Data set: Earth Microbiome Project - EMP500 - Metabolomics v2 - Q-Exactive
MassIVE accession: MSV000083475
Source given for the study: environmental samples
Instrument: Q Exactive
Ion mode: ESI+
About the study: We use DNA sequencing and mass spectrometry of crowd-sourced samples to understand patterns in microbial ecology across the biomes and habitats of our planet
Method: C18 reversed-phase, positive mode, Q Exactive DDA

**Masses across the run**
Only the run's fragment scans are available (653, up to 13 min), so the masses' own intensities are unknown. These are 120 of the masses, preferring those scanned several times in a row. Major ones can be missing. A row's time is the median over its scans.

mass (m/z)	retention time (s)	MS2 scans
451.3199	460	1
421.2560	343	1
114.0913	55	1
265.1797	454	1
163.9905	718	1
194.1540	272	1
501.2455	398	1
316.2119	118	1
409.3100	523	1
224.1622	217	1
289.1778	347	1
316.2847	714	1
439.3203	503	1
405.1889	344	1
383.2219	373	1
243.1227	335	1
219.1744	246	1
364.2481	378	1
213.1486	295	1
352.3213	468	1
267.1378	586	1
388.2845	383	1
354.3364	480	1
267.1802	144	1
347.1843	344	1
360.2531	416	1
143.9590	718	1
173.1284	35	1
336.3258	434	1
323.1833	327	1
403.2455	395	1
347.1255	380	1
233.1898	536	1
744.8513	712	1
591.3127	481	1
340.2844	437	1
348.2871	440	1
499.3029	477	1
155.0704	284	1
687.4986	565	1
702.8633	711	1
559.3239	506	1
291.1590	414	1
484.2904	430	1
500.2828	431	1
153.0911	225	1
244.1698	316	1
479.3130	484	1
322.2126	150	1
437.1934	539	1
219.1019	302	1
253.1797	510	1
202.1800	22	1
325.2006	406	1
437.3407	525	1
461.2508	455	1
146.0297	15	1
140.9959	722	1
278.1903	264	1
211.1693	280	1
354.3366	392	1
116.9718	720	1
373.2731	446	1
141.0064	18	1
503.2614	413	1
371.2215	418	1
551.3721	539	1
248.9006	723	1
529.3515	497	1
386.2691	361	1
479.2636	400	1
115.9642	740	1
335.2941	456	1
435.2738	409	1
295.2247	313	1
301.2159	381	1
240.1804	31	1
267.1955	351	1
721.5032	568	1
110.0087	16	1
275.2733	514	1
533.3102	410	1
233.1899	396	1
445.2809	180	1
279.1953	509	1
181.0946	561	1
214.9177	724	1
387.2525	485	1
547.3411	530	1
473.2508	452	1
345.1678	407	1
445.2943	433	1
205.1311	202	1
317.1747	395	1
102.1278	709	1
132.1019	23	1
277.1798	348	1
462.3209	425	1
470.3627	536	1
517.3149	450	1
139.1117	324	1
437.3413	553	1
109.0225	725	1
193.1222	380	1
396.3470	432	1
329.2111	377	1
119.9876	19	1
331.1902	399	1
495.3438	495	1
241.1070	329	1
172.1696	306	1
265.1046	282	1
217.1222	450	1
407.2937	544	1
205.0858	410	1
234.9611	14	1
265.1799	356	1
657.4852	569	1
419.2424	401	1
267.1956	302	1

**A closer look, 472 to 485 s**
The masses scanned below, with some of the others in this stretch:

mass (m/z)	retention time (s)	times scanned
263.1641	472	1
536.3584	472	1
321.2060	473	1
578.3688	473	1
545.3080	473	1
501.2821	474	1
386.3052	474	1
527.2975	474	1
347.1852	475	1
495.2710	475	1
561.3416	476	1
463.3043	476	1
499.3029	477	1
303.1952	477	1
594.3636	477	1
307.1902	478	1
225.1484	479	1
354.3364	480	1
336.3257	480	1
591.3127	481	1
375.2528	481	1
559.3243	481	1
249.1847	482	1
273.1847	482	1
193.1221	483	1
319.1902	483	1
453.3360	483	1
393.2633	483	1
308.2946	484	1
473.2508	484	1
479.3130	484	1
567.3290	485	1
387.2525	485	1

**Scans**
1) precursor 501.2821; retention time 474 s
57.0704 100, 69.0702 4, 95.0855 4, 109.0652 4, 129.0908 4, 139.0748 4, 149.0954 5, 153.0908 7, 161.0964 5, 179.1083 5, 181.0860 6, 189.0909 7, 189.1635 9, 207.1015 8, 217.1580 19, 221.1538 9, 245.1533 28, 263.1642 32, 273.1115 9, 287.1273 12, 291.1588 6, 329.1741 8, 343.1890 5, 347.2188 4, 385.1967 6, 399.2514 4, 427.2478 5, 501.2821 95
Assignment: Ion formula probably C27H42NaO7+. A better scan would help confirm this.
Peak assignments:
  501.2821 precursor
  427.2478 C26H35O5+
  399.2514 C23H36NaO4+
  347.2188 C19H32NaO4+
  343.1890 C19H28NaO4+
  329.1741 C20H25O4+
  291.1588 C17H23O4+
  287.1273 C17H19O4+
  273.1115 C16H17O4+
  263.1642 C16H23O3+
  245.1533 C16H21O2+
  221.1538 C14H21O2+
  217.1580 C15H21O+
  207.1015 C12H15O3+
  189.1635 C14H21+
  189.0909 C12H13O2+
  181.0860 C10H13O3+
  161.0964 C11H13O+
  153.0908 C9H13O2+
  149.0954 C10H13O+
  139.0748 C8H11O2+
  129.0908 C7H13O2+
  109.0652 C7H9O+
  95.0855 C7H11+
  69.0702 C5H9+
  57.0704 C4H9+
Candidates for C27H42O7 [M+Na]+, with the chance of each:
  20,21-didehydroacutiphycin, CC=CCCC1CC=C(C)C(O)C(C)(C)C(=O)C(C)C=C(C)C2CC(O)CC(O)(CC(=O)O1)O2, p=0.11
  something else, p=0.89

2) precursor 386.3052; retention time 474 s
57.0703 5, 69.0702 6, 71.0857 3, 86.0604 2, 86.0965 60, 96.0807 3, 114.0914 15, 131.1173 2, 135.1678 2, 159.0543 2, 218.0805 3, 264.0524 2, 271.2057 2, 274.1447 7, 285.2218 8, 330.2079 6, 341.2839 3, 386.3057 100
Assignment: The ion is C25H40NO2+.
Peak assignments:
  386.3057 precursor
  341.2839 C24H37O+ (loss of CH3NO)
  285.2218 C20H29O+
  114.0914 C6H12NO+
  96.0807 C6H10N+
  86.0965 C5H12N+
  71.0857 C5H11+
  69.0702 C5H9+
  57.0703 C4H9+

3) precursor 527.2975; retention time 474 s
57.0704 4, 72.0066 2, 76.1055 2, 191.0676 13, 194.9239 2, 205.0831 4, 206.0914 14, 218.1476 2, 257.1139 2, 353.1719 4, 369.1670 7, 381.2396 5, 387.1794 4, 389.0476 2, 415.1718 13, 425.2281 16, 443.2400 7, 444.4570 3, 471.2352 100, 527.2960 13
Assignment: C29H44NaO7+; most likely C29H44O7 as [M+Na]+. No structure assigned.
Peak assignments:
  527.2960 precursor
  471.2352 C25H36NaO7+ (loss of C4H8)
  443.2400 C24H36NaO6+ (loss of C5H8O)
  415.1718 C21H28NaO7+
  387.1794 C22H27O6+
  381.2396 C23H34NaO3+
  369.1670 C20H26NaO5+
  205.0831 C10H14NaO3+
  191.0676 C9H12NaO3+

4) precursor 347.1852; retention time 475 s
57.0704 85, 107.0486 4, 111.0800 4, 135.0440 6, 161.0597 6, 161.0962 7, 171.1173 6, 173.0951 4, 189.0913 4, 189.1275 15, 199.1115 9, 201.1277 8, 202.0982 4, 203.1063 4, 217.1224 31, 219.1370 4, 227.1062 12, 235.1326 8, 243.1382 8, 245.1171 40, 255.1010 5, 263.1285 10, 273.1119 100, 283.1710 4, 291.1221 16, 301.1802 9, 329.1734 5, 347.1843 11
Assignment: The ion is C20H27O5+.
Peak assignments:
  347.1843 precursor
  301.1802 C19H25O3+ (loss of CH2O2)
  291.1221 C16H19O5+ (loss of C4H8)
  273.1119 C16H17O4+ (loss of C4H10O)
  263.1285 C15H19O4+ (loss of C5H8O)
  245.1171 C15H17O3+
  243.1382 C16H19O2+
  235.1326 C14H19O3+
  227.1062 C15H15O2+
  219.1370 C14H19O2+
  217.1224 C14H17O2+
  203.1063 C13H15O2+
  201.1277 C14H17O+
  199.1115 C14H15O+
  189.1275 C13H17O+
  171.1173 C13H15+
  161.0962 C11H13O+
  161.0597 C10H9O2+
  135.0440 C8H7O2+
  111.0800 C7H11O+
  57.0704 C4H9+

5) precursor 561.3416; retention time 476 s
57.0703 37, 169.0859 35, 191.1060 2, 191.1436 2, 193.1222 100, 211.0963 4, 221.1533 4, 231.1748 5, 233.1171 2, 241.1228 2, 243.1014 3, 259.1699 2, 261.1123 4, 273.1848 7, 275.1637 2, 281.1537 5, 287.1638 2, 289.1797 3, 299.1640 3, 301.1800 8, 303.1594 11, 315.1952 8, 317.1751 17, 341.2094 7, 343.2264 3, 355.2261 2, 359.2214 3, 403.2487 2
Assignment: C32H49O8+; most likely C32H48O8 as [M+H]+. No structure assigned.
Peak assignments:
  317.1751 C19H25O4+
  315.1952 C20H27O3+
  303.1594 C18H23O4+
  301.1800 C19H25O3+
  281.1537 C19H21O2+
  273.1848 C18H25O2+
  231.1748 C16H23O+
  221.1533 C14H21O2+
  211.0963 C11H15O4+
  193.1222 C12H17O2+
  169.0859 C9H13O3+
  57.0703 C4H9+

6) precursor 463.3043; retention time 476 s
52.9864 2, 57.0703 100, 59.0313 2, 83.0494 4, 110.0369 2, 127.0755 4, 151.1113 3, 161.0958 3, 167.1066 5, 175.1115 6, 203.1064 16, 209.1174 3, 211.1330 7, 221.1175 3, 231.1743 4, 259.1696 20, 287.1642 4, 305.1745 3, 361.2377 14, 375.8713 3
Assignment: By mass alone: 167.1066 C10H15O2+, 57.0703 C4H9+. Formula candidates: C27H43O6+, score 0.41. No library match.

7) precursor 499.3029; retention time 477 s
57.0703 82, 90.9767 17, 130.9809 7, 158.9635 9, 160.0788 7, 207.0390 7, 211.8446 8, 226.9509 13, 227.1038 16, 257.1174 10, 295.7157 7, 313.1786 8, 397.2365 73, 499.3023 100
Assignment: Ion formula probably C28H44NaO6+.
Peak assignments:
  499.3023 precursor
  397.2365 C25H33O4+
  257.1174 C16H17O3+
  227.1038 C13H16NaO2+
  57.0703 C4H9+

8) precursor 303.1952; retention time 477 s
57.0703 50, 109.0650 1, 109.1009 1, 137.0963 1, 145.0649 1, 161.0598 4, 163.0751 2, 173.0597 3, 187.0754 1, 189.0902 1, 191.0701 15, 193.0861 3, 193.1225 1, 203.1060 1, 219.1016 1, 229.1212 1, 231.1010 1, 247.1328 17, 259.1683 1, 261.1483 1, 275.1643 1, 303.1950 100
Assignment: C19H27O3+; most likely C19H26O3 as [M+H]+. No structure assigned.
Peak assignments:
  303.1950 precursor
  247.1328 C15H19O3+ (loss of C4H8)
  193.0861 C11H13O3+
  191.0701 C11H11O3+
  173.0597 C11H9O2+
  163.0751 C10H11O2+
  161.0598 C10H9O2+
  57.0703 C4H9+

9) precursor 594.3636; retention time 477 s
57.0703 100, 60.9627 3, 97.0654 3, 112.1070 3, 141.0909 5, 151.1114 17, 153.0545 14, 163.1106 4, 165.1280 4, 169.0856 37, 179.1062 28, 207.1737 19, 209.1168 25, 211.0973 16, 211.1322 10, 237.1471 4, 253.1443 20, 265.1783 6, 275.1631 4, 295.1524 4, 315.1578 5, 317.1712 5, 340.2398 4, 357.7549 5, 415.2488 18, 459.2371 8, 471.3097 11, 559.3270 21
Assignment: Neutral losses: H2O + NH3 to 559.3270. By mass alone: 153.0545 C8H9O3+, 151.1114 C10H15O+, 141.0909 C8H13O2+, 57.0703 C4H9+. No formula scored well. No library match.

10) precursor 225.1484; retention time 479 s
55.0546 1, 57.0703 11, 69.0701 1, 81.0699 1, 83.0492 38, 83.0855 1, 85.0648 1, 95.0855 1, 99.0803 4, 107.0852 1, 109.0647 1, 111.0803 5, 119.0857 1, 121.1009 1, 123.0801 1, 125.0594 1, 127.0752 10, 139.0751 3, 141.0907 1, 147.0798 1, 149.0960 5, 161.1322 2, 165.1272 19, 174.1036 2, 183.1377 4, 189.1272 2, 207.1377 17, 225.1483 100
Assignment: The ion is C13H21O3+.
Peak assignments:
  225.1483 precursor
  207.1377 C13H19O2+ (loss of H2O)
  189.1272 C13H17O+ (loss of 2 H2O)
  183.1377 C11H19O2+ (loss of C2H2O)
  165.1272 C11H17O+ (loss of C2H4O2)
  161.1322 C12H17+ (loss of CH2O2 + H2O)
  149.0960 C10H13O+ (loss of C3H8O2)
  139.0751 C8H11O2+ (loss of C5H10O)
  127.0752 C7H11O2+ (loss of C6H10O)
  111.0803 C7H11O+
  99.0803 C6H11O+
  83.0492 C5H7O+
  57.0703 C4H9+

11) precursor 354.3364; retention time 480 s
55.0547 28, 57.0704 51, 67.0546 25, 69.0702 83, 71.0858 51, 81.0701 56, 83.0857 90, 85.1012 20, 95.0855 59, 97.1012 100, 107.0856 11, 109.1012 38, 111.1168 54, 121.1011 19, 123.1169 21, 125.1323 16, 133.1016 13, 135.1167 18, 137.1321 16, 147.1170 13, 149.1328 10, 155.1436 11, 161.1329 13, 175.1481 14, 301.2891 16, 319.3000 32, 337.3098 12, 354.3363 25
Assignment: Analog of FA 22:1 amide; mass difference +15.9949, +O. Formula C22H43NO2, [M+H]+. Probably an extra oxygen (hydroxylated or oxidized form); the site is not known. The link is tentative.
Peak assignments:
  354.3363 precursor
  337.3098 C22H41O2+ (loss of NH3)
  319.3000 C22H39O+ (loss of H2O + NH3)
  149.1328 C11H17+
  137.1321 C10H17+
  135.1167 C10H15+
  125.1323 C9H17+
  123.1169 C9H15+
  121.1011 C9H13+
  111.1168 C8H15+
  109.1012 C8H13+
  107.0856 C8H11+
  97.1012 C7H13+
  95.0855 C7H11+
  85.1012 C6H13+
  83.0857 C6H11+
  81.0701 C6H9+
  71.0858 C5H11+
  69.0702 C5H9+
  67.0546 C5H7+
  57.0704 C4H9+
  55.0547 C4H7+

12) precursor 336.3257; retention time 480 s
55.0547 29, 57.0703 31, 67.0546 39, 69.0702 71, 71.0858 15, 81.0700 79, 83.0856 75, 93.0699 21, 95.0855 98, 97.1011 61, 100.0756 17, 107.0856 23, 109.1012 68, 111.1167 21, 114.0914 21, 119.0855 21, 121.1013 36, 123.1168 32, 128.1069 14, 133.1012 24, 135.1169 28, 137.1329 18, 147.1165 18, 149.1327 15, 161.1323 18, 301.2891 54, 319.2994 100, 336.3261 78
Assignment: Elutes with scan 11, and the two masses fit one molecule, C22H43NO2, as [M+H]+ there and [M+H-H2O]+ here. That would make the ion C22H42NO+.
Peak assignments:
  336.3261 precursor
  319.2994 C22H39O+ (loss of NH3)
  301.2891 C22H37+ (loss of H2O + NH3)
  161.1323 C12H17+
  149.1327 C11H17+
  147.1165 C11H15+
  137.1329 C10H17+
  135.1169 C10H15+
  133.1012 C10H13+
  128.1069 C7H14NO+
  123.1168 C9H15+
  121.1013 C9H13+
  119.0855 C9H11+
  114.0914 C6H12NO+
  111.1167 C8H15+
  109.1012 C8H13+
  107.0856 C8H11+
  100.0756 C5H10NO+
  97.1011 C7H13+
  95.0855 C7H11+
  93.0699 C7H9+
  83.0856 C6H11+
  81.0700 C6H9+
  71.0858 C5H11+
  69.0702 C5H9+
  67.0546 C5H7+
  57.0703 C4H9+
  55.0547 C4H7+

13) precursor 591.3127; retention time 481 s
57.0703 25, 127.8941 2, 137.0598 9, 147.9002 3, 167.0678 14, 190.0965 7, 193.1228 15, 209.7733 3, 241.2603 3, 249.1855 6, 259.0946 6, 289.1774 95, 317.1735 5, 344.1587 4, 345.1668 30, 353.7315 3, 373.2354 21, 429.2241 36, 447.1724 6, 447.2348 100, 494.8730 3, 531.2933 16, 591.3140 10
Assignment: C30H48NaO10+; most likely C30H48O10 as [M+Na]+. No structure assigned.
Peak assignments:
  591.3140 precursor
  531.2933 C28H44NaO8+ (loss of C2H4O2)
  447.2348 C23H36NaO7+
  429.2241 C23H34NaO6+
  373.2354 C21H34NaO4+
  345.1668 C18H26NaO5+
  289.1774 C16H26NaO3+
  259.0946 C13H16NaO4+
  249.1855 C16H25O2+
  193.1228 C12H17O2+
  167.0678 C7H12NaO3+
  137.0598 C8H9O2+
  57.0703 C4H9+

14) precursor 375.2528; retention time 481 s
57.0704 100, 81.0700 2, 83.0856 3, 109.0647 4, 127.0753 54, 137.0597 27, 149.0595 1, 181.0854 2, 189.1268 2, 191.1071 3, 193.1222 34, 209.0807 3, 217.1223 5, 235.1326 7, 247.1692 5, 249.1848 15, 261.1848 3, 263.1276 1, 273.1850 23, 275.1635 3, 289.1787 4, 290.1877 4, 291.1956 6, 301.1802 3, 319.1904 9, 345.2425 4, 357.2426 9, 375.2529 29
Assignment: The ion is C23H35O4+.
Peak assignments:
  375.2529 precursor
  357.2426 C23H33O3+ (loss of H2O)
  345.2425 C22H33O3+ (loss of CH2O)
  319.1904 C19H27O4+ (loss of C4H8)
  291.1956 C18H27O3+ (loss of C5H8O)
  273.1850 C18H25O2+
  249.1848 C16H25O2+
  247.1692 C16H23O2+
  235.1326 C14H19O3+
  217.1223 C14H17O2+
  193.1222 C12H17O2+
  137.0597 C8H9O2+
  127.0753 C7H11O2+
  109.0647 C7H9O+
  57.0704 C4H9+

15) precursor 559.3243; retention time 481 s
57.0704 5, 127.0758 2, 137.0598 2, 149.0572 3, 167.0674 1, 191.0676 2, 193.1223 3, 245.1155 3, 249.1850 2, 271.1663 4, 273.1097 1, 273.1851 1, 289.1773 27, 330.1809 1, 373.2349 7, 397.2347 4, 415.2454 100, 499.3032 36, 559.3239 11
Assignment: C30H48NaO8+; most likely C30H48O8 as [M+Na]+. No structure assigned.
Peak assignments:
  559.3239 precursor
  499.3032 C28H44NaO6+ (loss of C2H4O2)
  415.2454 C23H36NaO5+
  373.2349 C21H34NaO4+
  289.1773 C16H26NaO3+
  271.1663 C16H24NaO2+
  57.0704 C4H9+

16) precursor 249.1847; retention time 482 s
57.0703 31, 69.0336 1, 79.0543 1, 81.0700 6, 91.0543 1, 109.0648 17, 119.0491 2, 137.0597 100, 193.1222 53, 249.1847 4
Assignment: The ion is C16H25O2+.
Peak assignments:
  249.1847 precursor
  193.1222 C12H17O2+ (loss of C4H8)
  137.0597 C8H9O2+
  109.0648 C7H9O+
  81.0700 C6H9+
  57.0703 C4H9+

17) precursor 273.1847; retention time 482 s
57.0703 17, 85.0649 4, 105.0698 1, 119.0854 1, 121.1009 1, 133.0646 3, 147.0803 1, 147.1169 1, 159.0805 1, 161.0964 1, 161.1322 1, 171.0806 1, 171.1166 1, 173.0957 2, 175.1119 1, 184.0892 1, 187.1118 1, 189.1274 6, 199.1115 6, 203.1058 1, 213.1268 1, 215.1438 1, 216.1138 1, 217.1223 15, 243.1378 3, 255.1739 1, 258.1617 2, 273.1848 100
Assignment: The ion is C18H25O2+.
Peak assignments:
  273.1848 precursor
  258.1617 C17H22O2+•
  255.1739 C18H23O+ (loss of H2O)
  243.1378 C16H19O2+ (loss of C2H6)
  217.1223 C14H17O2+ (loss of C4H8)
  215.1438 C15H19O+ (loss of C3H6O)
  213.1268 C15H17O+ (loss of C3H8O)
  203.1058 C13H15O2+ (loss of C5H10)
  199.1115 C14H15O+ (loss of C4H10O)
  189.1274 C13H17O+ (loss of C5H8O)
  187.1118 C13H15O+ (loss of C5H10O)
  175.1119 C12H15O+ (loss of C6H10O)
  173.0957 C12H13O+
  171.1166 C13H15+
  171.0806 C12H11O+
  161.1322 C12H17+
  161.0964 C11H13O+
  159.0805 C11H11O+
  147.1169 C11H15+
  147.0803 C10H11O+
  133.0646 C9H9O+
  121.1009 C9H13+
  119.0854 C9H11+
  105.0698 C8H9+
  85.0649 C5H9O+
  57.0703 C4H9+

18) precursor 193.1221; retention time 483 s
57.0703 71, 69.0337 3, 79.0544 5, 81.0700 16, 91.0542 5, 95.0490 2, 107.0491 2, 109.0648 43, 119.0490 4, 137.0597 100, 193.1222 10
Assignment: The ion is C12H17O2+. Likely class: Benzene and substituted derivatives. May be an in-source fragment.
Peak assignments:
  193.1222 precursor
  137.0597 C8H9O2+ (loss of C4H8)
  119.0490 C8H7O+ (loss of C4H10O)
  109.0648 C7H9O+ (loss of C5H8O)
  91.0542 C7H7+
  81.0700 C6H9+
  79.0544 C6H7+
  57.0703 C4H9+

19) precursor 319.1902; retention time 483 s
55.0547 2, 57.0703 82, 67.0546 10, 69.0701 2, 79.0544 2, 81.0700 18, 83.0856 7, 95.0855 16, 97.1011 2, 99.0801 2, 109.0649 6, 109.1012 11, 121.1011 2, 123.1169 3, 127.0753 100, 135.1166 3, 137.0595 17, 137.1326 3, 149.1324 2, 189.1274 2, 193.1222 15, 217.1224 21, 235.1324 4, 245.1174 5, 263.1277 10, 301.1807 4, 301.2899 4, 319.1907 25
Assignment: The ion is C19H27O4+.
Peak assignments:
  319.1907 precursor
  263.1277 C15H19O4+ (loss of C4H8)
  245.1174 C15H17O3+ (loss of C4H10O)
  235.1324 C14H19O3+ (loss of C5H8O)
  217.1224 C14H17O2+
  193.1222 C12H17O2+
  137.0595 C8H9O2+
  127.0753 C7H11O2+
  109.1012 C8H13+
  109.0649 C7H9O+
  95.0855 C7H11+
  83.0856 C6H11+
  81.0700 C6H9+
  67.0546 C5H7+
  57.0703 C4H9+

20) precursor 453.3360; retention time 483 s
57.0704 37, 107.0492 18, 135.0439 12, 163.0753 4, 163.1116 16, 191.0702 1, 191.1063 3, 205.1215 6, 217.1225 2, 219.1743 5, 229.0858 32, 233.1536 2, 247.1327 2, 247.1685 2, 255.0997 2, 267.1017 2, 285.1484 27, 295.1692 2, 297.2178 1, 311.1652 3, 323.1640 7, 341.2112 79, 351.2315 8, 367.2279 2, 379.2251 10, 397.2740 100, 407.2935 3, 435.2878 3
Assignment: C30H45O3+; most likely C30H44O3 as [M+H]+. No structure assigned.
Peak assignments:
  397.2740 C26H37O3+ (loss of C4H8)
  351.2315 C24H31O2+
  341.2112 C22H29O3+
  285.1484 C18H21O3+
  229.0858 C14H13O3+
  219.1743 C15H23O+
  205.1215 C13H17O2+
  163.1116 C11H15O+
  135.0439 C8H7O2+
  107.0492 C7H7O+
  57.0704 C4H9+
Candidates for C30H44O3 [M+H]+, with the chance of each:
  1,2-bis(3,5-ditert-butyl-4-hydroxyphenyl)ethanone, CC(C)(C)c1cc(CC(=O)c2cc(C(C)(C)C)c(O)c(C(C)(C)C)c2)cc(C(C)(C)C)c1O, p=0.46
  something else, p=0.54

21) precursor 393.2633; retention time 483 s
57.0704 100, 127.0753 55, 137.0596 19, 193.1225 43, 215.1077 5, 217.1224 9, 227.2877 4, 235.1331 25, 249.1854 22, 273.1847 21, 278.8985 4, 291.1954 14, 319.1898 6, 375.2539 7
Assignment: C23H37O5+; most likely C23H36O5 as [M+H]+. No structure assigned.
Peak assignments:
  375.2539 C23H35O4+ (loss of H2O)
  319.1898 C19H27O4+ (loss of C4H10O)
  291.1954 C18H27O3+
  273.1847 C18H25O2+
  249.1854 C16H25O2+
  235.1331 C14H19O3+
  217.1224 C14H17O2+
  193.1225 C12H17O2+
  137.0596 C8H9O2+
  127.0753 C7H11O2+
  57.0704 C4H9+

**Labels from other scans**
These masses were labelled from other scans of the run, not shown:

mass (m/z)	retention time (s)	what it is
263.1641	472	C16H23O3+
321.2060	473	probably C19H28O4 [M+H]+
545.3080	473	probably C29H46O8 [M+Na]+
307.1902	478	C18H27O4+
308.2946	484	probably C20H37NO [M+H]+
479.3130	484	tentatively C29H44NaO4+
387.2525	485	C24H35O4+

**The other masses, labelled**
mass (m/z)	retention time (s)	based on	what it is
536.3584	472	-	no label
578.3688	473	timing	probably [M+NH4]+ of the molecule that gives 561.3416 (C32H48O8)
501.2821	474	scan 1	tentatively C27H42NaO7+
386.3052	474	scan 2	C25H40NO2+
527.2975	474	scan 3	probably C29H44O7 [M+Na]+
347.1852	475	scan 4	C20H27O5+
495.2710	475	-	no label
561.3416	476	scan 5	probably C32H48O8 [M+H]+
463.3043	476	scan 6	no label
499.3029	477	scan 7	tentatively C28H44NaO6+
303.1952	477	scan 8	probably C19H26O3 [M+H]+
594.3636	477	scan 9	no label
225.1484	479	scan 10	C13H21O3+
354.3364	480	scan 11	probably C22H43NO2 [M+H]+
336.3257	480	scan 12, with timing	probably [M+H-H2O]+ of the molecule that gives 354.3364 (C22H43NO2)
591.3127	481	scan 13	probably C30H48O10 [M+Na]+
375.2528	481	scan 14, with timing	probably [M+H-H2O]+ of the molecule that gives 393.2633 (C23H36O5)
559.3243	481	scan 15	probably C30H48O8 [M+Na]+
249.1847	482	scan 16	C16H25O2+
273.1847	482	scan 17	C18H25O2+
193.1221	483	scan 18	C12H17O2+
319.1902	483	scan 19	C19H27O4+
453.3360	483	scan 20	probably C30H44O3 [M+H]+
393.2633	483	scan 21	probably C23H36O5 [M+H]+
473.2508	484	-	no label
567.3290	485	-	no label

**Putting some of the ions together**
- At 476 s, 2 masses probably come from one molecule, C32H48O8: 561.3416 [M+H]+ and 578.3688 [M+NH4]+.
- At 480 s, 2 masses probably come from one molecule, C22H43NO2: 354.3364 [M+H]+ and 336.3257 [M+H-H2O]+.
- At 483 s, 2 masses probably come from one molecule, C23H36O5: 393.2633 [M+H]+ and 375.2528 [M+H-H2O]+.